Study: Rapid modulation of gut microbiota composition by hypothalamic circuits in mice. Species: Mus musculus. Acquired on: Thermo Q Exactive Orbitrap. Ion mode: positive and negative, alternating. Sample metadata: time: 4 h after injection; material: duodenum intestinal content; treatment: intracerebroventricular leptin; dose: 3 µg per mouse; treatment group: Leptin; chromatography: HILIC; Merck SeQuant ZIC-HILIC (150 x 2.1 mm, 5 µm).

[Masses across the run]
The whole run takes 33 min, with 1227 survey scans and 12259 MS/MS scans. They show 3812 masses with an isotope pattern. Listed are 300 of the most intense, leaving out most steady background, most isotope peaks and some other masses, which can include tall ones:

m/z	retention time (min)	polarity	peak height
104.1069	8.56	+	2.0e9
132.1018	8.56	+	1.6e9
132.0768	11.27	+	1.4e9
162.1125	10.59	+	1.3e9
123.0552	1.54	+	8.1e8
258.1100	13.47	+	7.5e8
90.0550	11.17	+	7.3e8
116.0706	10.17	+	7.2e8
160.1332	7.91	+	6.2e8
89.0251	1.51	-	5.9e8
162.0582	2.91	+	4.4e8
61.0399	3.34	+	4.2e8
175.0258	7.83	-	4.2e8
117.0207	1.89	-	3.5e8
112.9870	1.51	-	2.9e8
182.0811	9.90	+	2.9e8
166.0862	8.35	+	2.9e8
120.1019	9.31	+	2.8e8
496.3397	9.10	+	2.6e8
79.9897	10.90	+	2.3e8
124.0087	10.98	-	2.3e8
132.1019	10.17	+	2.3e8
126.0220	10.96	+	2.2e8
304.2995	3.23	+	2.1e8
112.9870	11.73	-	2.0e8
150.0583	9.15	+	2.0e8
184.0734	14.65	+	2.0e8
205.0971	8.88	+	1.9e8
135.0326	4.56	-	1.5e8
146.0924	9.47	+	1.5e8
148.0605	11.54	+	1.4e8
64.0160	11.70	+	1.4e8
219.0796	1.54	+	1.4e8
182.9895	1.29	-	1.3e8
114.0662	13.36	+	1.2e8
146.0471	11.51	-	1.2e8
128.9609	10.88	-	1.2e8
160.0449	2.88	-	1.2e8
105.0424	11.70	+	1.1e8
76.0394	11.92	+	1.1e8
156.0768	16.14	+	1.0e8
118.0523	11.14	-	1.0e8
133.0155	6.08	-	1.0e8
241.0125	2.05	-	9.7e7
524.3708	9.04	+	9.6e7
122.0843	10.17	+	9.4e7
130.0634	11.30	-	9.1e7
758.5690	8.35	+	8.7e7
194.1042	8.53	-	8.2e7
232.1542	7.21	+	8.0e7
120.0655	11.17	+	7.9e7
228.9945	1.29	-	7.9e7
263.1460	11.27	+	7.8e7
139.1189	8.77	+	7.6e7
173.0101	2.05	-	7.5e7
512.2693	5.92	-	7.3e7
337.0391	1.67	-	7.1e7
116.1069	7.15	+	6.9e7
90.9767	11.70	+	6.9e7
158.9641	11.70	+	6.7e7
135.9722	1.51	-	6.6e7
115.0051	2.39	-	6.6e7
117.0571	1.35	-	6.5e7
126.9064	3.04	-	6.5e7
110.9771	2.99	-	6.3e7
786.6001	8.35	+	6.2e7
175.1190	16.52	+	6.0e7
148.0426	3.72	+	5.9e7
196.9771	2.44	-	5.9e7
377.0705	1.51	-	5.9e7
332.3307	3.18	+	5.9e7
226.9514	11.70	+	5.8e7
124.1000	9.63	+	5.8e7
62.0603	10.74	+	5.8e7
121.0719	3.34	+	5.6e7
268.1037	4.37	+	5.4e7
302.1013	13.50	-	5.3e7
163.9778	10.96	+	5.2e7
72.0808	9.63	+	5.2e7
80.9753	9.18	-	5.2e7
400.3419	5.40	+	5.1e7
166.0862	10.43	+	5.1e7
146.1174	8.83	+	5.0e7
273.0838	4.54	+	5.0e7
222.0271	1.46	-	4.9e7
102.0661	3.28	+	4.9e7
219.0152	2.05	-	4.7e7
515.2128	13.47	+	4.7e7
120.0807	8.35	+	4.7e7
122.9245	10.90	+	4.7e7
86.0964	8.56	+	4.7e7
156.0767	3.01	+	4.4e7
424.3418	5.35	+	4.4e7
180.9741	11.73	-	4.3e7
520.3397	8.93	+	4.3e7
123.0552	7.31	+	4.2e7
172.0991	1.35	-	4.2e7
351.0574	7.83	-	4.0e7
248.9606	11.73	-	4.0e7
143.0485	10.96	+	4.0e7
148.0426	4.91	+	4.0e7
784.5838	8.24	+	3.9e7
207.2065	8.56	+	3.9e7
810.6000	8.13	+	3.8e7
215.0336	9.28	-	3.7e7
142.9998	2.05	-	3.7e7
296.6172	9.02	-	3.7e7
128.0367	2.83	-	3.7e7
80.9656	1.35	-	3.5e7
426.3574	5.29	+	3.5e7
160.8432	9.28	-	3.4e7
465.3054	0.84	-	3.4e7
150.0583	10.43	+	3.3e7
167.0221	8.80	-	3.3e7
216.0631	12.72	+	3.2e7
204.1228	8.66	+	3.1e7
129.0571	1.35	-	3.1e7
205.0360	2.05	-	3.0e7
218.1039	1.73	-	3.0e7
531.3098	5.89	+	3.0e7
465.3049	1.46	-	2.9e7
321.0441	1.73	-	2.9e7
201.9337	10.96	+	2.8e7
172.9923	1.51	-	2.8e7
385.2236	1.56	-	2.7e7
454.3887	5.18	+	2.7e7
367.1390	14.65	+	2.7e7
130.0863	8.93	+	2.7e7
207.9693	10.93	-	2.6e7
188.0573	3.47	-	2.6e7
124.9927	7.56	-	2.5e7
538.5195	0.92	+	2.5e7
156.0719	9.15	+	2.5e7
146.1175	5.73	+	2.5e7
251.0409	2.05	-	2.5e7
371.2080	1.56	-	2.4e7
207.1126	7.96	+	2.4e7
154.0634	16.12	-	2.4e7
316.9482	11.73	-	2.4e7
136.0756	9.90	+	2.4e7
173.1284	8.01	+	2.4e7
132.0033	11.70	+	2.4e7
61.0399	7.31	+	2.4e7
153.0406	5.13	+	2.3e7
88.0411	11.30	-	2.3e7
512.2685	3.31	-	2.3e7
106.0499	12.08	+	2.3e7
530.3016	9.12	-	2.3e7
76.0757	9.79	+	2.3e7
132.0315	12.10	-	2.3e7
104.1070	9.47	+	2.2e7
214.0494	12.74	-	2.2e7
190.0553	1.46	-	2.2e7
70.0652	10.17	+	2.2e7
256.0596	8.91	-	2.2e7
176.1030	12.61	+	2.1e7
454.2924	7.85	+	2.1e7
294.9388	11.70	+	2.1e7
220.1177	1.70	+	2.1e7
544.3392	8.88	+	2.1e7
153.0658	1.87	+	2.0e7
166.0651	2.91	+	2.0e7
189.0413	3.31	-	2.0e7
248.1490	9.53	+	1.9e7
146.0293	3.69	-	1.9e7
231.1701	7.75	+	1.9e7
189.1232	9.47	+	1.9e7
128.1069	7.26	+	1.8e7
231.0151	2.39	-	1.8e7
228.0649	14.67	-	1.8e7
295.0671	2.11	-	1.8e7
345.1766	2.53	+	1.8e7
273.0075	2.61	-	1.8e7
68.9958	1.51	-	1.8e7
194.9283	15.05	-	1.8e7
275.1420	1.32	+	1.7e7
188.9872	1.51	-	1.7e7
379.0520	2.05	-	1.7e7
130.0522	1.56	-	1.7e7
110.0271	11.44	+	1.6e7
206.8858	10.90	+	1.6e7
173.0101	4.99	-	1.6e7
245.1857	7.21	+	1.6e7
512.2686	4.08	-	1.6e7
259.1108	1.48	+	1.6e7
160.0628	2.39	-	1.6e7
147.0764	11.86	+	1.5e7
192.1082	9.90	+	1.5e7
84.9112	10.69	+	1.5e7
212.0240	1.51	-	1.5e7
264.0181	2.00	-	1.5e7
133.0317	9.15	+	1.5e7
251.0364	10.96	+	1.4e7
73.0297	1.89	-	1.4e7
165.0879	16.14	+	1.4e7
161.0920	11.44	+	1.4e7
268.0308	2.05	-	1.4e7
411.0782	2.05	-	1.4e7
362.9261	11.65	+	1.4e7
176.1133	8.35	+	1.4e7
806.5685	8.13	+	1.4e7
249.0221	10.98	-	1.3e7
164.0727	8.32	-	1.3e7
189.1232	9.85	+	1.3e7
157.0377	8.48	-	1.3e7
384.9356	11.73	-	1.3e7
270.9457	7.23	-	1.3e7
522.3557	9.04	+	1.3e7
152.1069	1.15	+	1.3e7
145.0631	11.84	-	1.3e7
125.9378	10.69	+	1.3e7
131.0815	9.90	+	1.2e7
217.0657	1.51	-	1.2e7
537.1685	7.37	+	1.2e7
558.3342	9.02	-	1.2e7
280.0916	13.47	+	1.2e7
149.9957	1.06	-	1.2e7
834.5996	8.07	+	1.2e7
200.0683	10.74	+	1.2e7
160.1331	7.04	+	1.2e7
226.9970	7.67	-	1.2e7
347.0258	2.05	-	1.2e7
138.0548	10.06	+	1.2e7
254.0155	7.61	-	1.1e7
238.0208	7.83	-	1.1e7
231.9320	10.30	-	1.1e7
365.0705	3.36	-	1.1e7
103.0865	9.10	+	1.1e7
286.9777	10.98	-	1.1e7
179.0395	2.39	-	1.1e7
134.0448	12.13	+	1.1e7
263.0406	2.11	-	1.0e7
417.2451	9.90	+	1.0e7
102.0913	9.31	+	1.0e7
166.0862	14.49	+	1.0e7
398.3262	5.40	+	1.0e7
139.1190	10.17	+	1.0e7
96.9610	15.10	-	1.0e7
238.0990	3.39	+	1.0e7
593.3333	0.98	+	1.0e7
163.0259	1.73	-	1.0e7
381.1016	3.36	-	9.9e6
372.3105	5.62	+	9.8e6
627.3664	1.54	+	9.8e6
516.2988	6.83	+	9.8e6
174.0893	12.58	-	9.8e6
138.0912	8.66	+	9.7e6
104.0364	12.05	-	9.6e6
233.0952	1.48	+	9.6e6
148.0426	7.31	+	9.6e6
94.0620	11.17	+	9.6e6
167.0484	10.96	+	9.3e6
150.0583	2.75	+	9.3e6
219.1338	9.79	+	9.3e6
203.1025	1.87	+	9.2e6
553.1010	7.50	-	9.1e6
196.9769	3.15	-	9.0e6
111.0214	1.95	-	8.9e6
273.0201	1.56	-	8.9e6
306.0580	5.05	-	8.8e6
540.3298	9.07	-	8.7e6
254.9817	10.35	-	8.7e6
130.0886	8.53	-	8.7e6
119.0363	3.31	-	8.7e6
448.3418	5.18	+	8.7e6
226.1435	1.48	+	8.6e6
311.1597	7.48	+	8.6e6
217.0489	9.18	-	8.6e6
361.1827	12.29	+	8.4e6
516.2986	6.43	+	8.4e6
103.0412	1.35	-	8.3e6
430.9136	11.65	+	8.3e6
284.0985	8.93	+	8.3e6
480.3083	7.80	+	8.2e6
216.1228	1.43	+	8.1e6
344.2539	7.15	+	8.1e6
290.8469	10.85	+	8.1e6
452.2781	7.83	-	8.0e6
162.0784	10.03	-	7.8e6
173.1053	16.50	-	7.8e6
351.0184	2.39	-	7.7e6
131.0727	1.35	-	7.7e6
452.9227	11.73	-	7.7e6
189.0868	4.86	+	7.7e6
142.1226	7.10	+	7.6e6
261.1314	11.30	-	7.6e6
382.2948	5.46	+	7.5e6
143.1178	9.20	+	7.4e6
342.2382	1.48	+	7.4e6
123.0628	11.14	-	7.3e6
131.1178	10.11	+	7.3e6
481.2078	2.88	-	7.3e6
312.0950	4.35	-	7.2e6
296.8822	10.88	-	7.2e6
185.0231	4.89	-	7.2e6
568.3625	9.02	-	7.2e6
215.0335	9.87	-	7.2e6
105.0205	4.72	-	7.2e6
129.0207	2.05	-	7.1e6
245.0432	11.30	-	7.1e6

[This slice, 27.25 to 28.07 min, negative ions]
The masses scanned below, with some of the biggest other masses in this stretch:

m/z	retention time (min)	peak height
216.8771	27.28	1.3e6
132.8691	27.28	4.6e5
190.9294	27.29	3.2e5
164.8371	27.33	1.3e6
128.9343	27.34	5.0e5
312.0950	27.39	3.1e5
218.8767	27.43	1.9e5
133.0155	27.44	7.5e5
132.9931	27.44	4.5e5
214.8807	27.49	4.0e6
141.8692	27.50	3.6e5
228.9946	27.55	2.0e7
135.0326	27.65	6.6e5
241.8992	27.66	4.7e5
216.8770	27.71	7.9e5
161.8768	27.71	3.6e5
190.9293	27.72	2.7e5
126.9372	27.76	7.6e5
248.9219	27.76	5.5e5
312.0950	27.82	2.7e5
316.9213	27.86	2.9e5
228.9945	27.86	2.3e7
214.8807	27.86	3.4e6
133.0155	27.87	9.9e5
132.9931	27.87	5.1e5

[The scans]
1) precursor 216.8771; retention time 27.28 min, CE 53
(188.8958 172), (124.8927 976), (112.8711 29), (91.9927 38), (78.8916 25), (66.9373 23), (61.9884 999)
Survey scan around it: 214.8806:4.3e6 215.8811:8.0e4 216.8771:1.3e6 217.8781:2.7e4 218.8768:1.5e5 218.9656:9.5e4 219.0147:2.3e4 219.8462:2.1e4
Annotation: Likely inorganic or metal-containing ion. Estimated probability 0.80.

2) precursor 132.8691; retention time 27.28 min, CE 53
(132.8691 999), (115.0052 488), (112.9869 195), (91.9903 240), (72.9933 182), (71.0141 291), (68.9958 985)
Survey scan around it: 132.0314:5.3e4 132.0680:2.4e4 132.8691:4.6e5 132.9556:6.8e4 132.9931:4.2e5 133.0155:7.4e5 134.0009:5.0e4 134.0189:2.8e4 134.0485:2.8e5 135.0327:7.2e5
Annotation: No formula scored well. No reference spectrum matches. The spectrum may be mixed.

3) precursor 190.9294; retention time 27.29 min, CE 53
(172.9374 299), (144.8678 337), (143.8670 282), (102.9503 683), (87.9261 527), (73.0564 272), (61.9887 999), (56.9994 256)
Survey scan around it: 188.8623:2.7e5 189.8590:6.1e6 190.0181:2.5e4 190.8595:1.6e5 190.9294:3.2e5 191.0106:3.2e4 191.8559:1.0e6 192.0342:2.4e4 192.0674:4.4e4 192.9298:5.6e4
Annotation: Likely inorganic or metal-containing ion. Estimated probability 0.80.

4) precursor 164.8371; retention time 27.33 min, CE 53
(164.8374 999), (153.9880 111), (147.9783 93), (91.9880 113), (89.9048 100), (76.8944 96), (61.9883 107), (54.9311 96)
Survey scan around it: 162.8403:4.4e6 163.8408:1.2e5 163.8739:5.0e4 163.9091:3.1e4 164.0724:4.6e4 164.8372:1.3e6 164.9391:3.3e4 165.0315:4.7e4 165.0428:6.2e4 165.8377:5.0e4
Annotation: Likely inorganic or metal-containing ion. Estimated probability 0.65.

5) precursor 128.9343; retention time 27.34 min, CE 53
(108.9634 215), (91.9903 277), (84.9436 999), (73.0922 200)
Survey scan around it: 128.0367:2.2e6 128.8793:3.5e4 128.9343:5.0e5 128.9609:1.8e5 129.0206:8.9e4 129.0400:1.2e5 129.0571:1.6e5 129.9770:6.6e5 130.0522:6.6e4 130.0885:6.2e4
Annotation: Likely inorganic or metal-containing ion. Estimated probability 0.65. The spectrum may be mixed.

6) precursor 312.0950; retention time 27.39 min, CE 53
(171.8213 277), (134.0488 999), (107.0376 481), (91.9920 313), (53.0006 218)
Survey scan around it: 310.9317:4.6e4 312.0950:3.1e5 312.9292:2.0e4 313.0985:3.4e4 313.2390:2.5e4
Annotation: Tentative composition C11H14N5O6-. Estimated probability 0.52.
Peaks:
  134.0488 C7H6N2O-•
  107.0376 C6H5NO-•

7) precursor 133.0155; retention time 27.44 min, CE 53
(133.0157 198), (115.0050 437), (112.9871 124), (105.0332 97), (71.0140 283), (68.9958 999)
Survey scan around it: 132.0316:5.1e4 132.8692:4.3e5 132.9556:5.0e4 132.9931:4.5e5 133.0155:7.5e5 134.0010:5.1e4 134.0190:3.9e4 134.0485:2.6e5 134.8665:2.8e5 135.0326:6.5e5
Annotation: Tentative composition C5HN4O-. A better scan would help confirm this. The spectrum may be mixed.

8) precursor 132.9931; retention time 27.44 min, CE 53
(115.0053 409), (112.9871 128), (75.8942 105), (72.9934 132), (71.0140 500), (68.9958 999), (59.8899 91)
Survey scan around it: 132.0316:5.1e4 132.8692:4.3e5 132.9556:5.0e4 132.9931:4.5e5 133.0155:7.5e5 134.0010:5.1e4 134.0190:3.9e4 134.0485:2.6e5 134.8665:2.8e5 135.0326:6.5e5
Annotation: By mass alone: 71.0140 C3H3O2-. No formula scored well. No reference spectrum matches. The spectrum may be mixed.

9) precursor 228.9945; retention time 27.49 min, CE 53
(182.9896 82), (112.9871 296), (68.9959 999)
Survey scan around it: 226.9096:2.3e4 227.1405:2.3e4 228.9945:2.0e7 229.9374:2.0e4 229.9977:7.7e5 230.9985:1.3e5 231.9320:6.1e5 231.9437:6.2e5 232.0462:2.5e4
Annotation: Tentative composition C4H3F6O4-. Estimated probability 0.84.
Peaks:
  182.9896 C3HF6O2- loss of CH2O2
  68.9959 CF3-

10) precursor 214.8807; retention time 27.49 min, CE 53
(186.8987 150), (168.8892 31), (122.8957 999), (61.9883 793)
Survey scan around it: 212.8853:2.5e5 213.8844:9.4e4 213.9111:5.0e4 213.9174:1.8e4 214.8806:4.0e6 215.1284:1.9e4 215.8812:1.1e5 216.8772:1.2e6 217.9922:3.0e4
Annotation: Likely inorganic or metal-containing ion. Estimated probability 0.80.

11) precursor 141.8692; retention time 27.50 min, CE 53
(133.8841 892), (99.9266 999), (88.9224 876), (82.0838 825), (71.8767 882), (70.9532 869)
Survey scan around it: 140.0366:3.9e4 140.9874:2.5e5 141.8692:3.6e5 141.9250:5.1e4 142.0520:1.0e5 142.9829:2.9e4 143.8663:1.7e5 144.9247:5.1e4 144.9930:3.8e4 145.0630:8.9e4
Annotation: Likely inorganic or metal-containing ion. Estimated probability 0.65.

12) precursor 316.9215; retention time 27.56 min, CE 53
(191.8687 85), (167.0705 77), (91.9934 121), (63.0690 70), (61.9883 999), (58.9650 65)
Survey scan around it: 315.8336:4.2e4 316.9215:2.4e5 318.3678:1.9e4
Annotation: Reads as salt cluster ion (N4O12Na3-). A better scan would help confirm this. Estimated probability 0.83.

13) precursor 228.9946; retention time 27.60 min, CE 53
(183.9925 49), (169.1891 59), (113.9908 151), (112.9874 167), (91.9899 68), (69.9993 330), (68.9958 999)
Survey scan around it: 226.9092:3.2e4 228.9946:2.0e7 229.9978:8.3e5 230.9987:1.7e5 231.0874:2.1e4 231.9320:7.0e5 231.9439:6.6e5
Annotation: Composition C4H3F6O4-; not identified further. Estimated probability 0.97. Likely class: Organooxygen compounds. A better scan would help confirm this.
Peaks:
  68.9958 CF3-

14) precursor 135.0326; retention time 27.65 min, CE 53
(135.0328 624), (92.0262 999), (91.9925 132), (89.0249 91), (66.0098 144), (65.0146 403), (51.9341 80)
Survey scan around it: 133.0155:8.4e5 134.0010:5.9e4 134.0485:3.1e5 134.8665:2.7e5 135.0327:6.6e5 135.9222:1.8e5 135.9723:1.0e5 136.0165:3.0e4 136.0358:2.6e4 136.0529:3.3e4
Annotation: Precursor loses HNCO to 92.0262. No formula scored well. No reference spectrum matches.

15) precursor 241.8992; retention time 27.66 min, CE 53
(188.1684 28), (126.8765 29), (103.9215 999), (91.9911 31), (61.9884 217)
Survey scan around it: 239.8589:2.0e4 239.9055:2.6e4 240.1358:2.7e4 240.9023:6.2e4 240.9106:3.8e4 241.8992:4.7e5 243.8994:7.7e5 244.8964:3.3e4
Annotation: Likely inorganic or metal-containing ion. A better scan would help confirm this. Estimated probability 0.78.

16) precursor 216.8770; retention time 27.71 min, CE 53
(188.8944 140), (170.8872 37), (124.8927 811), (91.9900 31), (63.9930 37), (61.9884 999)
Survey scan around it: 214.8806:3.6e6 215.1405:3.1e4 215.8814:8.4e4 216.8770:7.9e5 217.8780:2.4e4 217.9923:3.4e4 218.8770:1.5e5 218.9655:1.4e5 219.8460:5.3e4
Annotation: Likely inorganic or metal-containing ion. Estimated probability 0.80.

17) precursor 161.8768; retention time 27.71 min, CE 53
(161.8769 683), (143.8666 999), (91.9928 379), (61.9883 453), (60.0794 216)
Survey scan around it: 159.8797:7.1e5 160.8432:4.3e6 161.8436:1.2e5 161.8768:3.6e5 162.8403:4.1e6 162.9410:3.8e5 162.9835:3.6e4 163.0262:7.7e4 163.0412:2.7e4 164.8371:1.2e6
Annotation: Likely inorganic or metal-containing ion. A better scan would help confirm this. Estimated probability 0.78.

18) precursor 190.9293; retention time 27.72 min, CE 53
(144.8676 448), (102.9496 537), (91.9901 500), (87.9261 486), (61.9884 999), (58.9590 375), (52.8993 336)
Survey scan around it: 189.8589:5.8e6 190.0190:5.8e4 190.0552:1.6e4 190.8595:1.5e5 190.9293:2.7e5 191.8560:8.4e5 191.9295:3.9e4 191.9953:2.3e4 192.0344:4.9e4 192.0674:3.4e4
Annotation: Likely inorganic or metal-containing ion. Estimated probability 0.80.

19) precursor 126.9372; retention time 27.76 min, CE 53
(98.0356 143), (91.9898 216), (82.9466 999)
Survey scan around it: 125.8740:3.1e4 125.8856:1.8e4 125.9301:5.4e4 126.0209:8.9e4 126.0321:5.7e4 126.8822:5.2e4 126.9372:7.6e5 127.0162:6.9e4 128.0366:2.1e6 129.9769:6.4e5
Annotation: Likely inorganic or metal-containing ion. A better scan would help confirm this. Estimated probability 0.78.

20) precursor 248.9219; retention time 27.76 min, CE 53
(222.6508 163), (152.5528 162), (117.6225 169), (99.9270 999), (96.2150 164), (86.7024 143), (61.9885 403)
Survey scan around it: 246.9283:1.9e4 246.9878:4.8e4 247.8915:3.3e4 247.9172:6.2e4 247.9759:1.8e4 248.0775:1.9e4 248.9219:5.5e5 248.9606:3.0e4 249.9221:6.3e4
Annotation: Likely inorganic or metal-containing ion. A better scan would help confirm this. Estimated probability 0.78.

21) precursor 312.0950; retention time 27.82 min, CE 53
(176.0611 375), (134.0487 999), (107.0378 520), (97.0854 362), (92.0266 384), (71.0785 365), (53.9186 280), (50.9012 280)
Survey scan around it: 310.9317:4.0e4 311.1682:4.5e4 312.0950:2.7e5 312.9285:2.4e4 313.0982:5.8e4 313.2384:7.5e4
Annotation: Composition C11H14N5O6-; not identified further. Estimated probability 0.99.
Peaks:
  134.0487 C7H6N2O-•
  107.0378 C6H5NO-•
  92.0266 C6H4O-•

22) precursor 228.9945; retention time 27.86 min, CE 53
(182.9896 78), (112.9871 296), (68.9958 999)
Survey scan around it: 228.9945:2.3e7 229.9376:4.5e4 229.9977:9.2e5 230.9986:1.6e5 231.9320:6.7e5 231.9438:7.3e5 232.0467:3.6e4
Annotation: Tentative composition C4H3F6O4-. Estimated probability 0.84.
Peaks:
  182.9896 C3HF6O2- loss of CH2O2
  68.9958 CF3-

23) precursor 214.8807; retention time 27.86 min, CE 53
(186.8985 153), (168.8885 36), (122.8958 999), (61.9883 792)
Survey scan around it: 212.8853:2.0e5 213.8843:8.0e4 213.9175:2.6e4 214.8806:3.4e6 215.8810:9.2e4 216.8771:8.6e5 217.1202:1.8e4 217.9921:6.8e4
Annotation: Likely inorganic or metal-containing ion. Estimated probability 0.80.

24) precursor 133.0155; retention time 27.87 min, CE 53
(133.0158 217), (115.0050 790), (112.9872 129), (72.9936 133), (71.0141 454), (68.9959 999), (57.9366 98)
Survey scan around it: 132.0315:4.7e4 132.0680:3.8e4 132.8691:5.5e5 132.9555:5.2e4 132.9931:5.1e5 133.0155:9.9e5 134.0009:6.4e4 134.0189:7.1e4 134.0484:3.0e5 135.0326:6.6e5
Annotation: Tentative composition C5HN4O-. A better scan would help confirm this. The spectrum may be mixed.

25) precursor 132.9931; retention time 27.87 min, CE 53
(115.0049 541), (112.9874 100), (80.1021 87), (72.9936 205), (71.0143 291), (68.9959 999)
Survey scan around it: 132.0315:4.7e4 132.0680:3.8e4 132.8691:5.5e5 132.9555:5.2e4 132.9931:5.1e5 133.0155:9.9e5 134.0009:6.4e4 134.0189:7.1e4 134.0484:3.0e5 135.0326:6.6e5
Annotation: By mass alone: 71.0143 C3H3O2-. No formula scored well. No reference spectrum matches. The spectrum may be mixed.

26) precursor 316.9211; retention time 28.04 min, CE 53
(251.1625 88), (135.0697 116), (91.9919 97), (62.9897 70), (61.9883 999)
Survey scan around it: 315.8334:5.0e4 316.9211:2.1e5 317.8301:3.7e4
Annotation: Tentative composition C7H8ClO6P2S-. A better scan would help confirm this. Some main peaks are unassigned, so the spectrum may be mixed.

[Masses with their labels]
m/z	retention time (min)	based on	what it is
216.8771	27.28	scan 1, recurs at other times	probably an inorganic or metal-containing ion (perhaps background, or a peak's tail)
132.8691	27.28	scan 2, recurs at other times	no label (perhaps background, or a peak's tail)
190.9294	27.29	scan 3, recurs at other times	probably an inorganic or metal-containing ion (perhaps background, or a peak's tail)
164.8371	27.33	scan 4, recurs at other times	probably an inorganic or metal-containing ion (perhaps background, or a peak's tail)
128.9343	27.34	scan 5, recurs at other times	probably an inorganic or metal-containing ion (perhaps background, or a peak's tail)
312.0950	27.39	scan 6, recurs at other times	tentatively C11H14N5O6- (perhaps background, or a peak's tail)
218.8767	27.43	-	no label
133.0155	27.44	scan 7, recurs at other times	tentatively C5HN4O- (the spectrum may be mixed) (perhaps background, or a peak's tail)
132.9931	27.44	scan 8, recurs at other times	no label (perhaps background, or a peak's tail)
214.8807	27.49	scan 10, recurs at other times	probably an inorganic or metal-containing ion (perhaps background, or a peak's tail)
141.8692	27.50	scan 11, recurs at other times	probably an inorganic or metal-containing ion (perhaps background, or a peak's tail)
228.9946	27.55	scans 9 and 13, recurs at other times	tentatively C4H3F6O4- (perhaps background, or a peak's tail)
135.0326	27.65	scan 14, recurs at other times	no label (perhaps background, or a peak's tail)
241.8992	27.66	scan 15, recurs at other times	probably an inorganic or metal-containing ion (perhaps background, or a peak's tail)
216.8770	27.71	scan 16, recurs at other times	probably an inorganic or metal-containing ion (perhaps background, or a peak's tail)
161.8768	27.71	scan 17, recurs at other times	probably an inorganic or metal-containing ion (perhaps background, or a peak's tail)
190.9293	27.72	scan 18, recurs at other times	probably an inorganic or metal-containing ion (perhaps background, or a peak's tail)
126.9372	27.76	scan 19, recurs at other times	probably an inorganic or metal-containing ion (perhaps background, or a peak's tail)
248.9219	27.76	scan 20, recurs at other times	probably an inorganic or metal-containing ion (perhaps background, or a peak's tail)
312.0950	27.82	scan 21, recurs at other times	C11H14N5O6- (perhaps background, or a peak's tail)
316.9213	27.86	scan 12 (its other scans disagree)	probably a salt cluster ion
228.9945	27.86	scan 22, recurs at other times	tentatively C4H3F6O4- (perhaps background, or a peak's tail)
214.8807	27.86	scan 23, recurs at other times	probably an inorganic or metal-containing ion (perhaps background, or a peak's tail)
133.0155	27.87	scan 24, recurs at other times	tentatively C5HN4O- (the spectrum may be mixed) (perhaps background, or a peak's tail)
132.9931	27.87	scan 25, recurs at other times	no label (perhaps background, or a peak's tail)